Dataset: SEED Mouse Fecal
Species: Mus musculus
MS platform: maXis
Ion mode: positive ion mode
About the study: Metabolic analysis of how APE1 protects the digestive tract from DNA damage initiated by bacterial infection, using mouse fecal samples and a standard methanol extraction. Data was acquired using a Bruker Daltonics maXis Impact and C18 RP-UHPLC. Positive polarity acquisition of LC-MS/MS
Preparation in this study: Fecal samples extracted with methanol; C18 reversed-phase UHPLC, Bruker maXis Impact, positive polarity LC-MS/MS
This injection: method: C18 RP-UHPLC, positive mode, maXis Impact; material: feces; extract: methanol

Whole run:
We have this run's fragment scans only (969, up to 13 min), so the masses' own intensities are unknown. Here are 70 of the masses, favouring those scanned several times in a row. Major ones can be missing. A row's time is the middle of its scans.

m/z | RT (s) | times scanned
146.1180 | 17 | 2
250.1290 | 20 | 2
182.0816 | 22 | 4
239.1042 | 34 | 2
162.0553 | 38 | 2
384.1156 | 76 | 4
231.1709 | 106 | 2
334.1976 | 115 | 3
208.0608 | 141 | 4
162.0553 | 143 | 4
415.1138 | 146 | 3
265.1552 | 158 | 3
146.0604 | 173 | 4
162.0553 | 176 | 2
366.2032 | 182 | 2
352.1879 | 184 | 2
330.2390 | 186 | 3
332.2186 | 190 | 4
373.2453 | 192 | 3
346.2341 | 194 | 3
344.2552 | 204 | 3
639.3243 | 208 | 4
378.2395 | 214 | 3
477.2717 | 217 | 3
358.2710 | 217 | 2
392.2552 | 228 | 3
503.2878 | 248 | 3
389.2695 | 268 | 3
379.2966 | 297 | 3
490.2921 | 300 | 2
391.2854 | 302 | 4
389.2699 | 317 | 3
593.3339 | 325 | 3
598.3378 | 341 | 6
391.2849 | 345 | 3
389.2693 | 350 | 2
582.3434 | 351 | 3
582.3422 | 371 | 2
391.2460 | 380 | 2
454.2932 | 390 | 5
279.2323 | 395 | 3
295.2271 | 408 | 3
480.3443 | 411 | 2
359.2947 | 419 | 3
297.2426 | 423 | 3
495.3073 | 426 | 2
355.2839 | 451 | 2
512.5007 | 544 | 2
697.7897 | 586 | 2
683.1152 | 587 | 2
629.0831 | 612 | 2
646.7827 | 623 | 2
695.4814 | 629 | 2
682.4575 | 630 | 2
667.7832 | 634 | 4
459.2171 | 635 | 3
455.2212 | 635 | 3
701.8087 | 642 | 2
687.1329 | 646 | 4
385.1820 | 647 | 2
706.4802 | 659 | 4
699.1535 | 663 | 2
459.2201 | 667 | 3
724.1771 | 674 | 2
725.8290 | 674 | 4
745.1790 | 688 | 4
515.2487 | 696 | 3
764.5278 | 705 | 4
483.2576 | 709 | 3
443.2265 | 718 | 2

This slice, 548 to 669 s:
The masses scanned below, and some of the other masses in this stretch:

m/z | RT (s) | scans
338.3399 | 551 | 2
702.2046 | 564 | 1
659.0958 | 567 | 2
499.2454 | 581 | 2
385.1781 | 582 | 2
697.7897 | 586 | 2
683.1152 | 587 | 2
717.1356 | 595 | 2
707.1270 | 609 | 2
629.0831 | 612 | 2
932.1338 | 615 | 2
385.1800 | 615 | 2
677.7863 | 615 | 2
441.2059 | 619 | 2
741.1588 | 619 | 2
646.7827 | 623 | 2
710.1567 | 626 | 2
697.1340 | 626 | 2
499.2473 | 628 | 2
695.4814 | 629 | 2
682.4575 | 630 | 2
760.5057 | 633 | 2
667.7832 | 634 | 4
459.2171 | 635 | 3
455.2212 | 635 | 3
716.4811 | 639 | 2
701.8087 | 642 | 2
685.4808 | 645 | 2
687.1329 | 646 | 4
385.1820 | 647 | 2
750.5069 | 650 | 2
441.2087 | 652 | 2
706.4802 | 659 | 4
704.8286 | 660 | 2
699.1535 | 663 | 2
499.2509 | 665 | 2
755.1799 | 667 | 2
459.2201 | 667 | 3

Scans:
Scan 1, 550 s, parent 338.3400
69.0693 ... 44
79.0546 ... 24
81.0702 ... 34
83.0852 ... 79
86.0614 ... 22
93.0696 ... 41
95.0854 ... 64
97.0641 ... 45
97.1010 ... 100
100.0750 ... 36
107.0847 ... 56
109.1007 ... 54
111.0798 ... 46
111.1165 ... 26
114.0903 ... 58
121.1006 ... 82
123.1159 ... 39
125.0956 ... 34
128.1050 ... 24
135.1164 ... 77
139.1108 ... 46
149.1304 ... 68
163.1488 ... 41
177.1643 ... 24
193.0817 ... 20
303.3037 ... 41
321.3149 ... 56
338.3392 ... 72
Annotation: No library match. Formula: undetermined. Neutral losses: NH3 to 321.3149, H2O + NH3 to 303.3037. By mass alone: 135.1164 C10H15+, 121.1006 C9H13+, 97.1010 C7H13+, 95.0854 C7H11+, 83.0852 C6H11+.

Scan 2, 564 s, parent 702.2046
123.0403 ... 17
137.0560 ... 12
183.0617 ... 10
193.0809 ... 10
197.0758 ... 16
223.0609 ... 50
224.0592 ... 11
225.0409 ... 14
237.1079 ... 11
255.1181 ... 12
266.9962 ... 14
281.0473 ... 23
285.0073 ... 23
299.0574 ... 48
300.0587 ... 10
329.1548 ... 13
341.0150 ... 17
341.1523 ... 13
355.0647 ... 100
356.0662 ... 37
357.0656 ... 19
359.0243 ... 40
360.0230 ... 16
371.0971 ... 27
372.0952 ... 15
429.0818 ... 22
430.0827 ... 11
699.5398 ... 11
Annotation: Reads as siloxane background ion.

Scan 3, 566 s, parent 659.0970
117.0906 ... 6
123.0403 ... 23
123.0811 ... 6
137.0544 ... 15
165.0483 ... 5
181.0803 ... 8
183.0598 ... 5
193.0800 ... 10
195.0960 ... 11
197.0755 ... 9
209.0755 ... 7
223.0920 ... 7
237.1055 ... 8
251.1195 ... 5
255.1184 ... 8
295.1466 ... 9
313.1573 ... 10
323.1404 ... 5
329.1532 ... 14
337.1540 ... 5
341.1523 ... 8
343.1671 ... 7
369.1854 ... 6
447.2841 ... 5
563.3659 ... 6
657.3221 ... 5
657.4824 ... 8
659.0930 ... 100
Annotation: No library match. Formula: undetermined. By mass alone: 123.0811 C8H11O+.

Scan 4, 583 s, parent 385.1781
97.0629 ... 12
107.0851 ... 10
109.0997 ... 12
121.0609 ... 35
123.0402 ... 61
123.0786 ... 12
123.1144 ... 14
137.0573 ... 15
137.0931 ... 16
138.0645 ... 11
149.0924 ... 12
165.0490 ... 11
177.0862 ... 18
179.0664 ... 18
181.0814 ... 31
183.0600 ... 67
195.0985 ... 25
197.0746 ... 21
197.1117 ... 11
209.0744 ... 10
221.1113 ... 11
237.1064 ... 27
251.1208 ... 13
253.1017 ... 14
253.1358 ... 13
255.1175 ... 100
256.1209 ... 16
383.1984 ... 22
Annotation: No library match. Formula: undetermined. Neutral losses: C5H8O4 to 253.1358. By mass alone: 149.0924 C5H13N2O3+, 107.0851 C8H11+.

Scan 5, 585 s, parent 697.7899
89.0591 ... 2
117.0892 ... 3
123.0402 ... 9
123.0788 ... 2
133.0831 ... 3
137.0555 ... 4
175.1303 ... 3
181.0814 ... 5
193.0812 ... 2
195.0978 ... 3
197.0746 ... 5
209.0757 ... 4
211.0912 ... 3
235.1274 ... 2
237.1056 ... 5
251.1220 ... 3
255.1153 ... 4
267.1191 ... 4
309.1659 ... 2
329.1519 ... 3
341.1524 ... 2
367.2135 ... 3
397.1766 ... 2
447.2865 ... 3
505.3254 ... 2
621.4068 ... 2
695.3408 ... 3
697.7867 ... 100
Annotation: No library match. Formula: undetermined. By mass alone: 89.0591 C4H9O2+.

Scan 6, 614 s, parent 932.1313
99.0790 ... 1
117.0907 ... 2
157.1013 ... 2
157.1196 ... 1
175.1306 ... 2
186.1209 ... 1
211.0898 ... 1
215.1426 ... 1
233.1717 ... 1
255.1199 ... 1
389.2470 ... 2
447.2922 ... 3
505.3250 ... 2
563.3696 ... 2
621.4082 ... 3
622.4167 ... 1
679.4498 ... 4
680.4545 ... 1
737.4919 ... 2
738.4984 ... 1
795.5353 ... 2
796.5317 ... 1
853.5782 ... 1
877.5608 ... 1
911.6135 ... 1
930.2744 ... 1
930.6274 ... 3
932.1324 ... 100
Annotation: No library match. Formula: undetermined. By mass alone: 157.1013 C12H13+.

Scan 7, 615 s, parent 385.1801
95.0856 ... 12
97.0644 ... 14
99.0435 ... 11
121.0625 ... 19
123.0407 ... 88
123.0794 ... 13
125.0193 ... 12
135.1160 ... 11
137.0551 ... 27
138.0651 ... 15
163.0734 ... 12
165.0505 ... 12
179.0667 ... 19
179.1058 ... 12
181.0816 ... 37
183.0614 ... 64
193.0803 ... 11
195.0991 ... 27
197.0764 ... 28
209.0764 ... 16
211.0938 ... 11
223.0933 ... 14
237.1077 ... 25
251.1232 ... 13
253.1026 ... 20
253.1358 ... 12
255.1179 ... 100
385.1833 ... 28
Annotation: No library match. Formula: undetermined. By mass alone: 95.0856 C7H11+.

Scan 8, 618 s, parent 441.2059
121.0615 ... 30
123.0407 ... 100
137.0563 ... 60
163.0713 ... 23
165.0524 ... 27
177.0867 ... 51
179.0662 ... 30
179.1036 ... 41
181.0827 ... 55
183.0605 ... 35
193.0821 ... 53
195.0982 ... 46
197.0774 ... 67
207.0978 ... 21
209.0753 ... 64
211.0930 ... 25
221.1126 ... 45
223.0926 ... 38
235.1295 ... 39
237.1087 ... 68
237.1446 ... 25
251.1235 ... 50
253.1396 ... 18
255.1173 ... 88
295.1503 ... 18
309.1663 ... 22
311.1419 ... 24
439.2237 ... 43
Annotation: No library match. Formula candidates: C21H33N2O6S+ 0.18.

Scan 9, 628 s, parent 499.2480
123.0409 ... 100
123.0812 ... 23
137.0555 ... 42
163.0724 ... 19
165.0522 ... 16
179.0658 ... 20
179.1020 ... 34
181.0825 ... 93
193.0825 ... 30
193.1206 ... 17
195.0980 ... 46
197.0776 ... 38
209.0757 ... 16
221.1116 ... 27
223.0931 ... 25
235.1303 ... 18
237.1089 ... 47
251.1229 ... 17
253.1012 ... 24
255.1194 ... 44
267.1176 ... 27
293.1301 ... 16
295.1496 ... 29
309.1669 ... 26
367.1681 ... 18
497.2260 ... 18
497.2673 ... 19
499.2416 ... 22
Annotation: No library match. Formula candidates: C24H39N2O7S+ 0.11. By mass alone: 123.0812 C8H11O+.

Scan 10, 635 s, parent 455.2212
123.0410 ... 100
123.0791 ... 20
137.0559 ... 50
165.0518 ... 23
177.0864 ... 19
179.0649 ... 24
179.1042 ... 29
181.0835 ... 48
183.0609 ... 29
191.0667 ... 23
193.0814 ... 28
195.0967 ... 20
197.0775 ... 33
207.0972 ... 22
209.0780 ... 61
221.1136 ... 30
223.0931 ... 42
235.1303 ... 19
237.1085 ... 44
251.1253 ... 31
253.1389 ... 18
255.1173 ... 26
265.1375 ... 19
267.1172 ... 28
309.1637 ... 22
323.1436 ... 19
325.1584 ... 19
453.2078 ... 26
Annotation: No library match. Formula: undetermined. Neutral losses: C6H10O4 to 309.1637.

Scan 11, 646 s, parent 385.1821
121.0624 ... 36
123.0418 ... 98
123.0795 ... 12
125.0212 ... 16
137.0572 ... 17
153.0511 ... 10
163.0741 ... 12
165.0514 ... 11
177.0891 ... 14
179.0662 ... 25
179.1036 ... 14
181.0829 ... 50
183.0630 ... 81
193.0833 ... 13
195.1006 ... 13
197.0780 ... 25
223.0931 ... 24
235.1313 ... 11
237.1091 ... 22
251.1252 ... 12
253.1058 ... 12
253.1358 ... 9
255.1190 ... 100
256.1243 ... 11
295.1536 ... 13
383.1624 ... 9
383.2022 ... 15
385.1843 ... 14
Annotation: Peaks explained: 183.0630 C7H12NaO4+, 181.0829 C8H14NaO3+, 123.0418 C5H8NaO2+. Tentative composition C17H30NaO8+.

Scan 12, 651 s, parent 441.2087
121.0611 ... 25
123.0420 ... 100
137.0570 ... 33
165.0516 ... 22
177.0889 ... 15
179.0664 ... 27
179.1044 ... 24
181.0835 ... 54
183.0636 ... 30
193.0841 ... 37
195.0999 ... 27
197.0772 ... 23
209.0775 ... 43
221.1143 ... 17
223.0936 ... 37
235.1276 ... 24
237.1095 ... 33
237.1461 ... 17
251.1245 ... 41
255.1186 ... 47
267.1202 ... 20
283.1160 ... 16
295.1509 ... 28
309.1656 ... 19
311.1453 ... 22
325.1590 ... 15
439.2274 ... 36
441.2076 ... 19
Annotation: Tentative composition C20H34NaO9+. A better scan would help confirm this.

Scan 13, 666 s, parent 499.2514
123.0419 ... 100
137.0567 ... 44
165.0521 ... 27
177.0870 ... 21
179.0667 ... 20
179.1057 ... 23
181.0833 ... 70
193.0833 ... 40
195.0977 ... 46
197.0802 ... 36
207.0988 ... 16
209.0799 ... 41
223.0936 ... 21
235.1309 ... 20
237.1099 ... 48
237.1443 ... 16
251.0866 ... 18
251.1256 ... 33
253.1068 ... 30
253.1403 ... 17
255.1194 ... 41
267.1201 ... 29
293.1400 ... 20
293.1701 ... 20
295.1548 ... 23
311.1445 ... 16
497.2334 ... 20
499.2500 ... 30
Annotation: Tentative composition C23H40NaO10+. A better scan would help confirm this.

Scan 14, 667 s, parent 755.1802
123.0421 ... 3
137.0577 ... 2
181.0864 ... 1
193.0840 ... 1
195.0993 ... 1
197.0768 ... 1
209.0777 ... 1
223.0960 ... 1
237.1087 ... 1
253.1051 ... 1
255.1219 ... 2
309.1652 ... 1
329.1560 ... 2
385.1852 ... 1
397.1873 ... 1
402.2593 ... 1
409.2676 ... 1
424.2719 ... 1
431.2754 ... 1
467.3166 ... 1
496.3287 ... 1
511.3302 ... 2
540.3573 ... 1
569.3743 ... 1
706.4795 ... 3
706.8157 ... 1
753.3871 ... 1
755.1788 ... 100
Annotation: Assigned ions: 195.0993 C9H16NaO3+, 193.0840 C9H14NaO3+, 137.0577 C6H10NaO2+, 123.0421 C5H8NaO2+. Tentative composition C34H36NaO18+.

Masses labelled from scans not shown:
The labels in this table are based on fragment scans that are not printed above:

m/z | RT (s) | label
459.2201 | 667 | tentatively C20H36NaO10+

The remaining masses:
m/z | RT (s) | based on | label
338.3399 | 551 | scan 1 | not assigned
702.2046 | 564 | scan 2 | probably a siloxane background ion
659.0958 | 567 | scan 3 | not assigned
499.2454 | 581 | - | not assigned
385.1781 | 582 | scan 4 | not assigned
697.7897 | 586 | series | probably an ethoxylated polymer, in a series with steps of C2H4O
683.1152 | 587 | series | probably an ethoxylated polymer, in a series with steps of C2H4O
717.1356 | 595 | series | probably an ethoxylated polymer, in a series with steps of C2H4O
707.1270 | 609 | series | probably an ethoxylated polymer, in a series with steps of C2H4O
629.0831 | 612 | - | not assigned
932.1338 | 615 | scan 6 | not assigned
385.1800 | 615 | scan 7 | not assigned
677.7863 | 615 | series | probably an ethoxylated polymer, in a series with steps of C2H4O
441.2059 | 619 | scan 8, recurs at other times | not assigned (perhaps background, or a peak's tail)
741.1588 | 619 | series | probably an ethoxylated polymer, in a series with steps of C2H4O
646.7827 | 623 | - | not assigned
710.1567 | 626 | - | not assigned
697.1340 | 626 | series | probably an ethoxylated polymer, in a series with steps of C2H4O
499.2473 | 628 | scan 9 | not assigned
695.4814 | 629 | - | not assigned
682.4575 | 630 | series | probably an ethoxylated polymer, in a series with steps of C2H4O
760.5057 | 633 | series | probably an ethoxylated polymer, in a series with steps of C2H4O
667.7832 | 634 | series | probably an ethoxylated polymer, in a series with steps of C2H4O
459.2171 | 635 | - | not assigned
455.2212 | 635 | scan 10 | not assigned
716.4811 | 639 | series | probably an ethoxylated polymer, in a series with steps of C2H4O
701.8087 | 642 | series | probably an ethoxylated polymer, in a series with steps of C2H4O
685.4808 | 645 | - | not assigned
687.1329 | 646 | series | probably an ethoxylated polymer, in a series with steps of C2H4O
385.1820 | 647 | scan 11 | tentatively C17H30NaO8+
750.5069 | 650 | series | probably an ethoxylated polymer, in a series with steps of C2H4O
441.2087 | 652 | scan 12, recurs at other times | tentatively C20H34NaO9+ (perhaps background, or a peak's tail)
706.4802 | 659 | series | probably an ethoxylated polymer, in a series with steps of C2H4O
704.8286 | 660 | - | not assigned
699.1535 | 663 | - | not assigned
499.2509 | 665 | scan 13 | tentatively C23H40NaO10+
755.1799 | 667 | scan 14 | tentatively C34H36NaO18+, in a PEG-type series, so probably a contaminant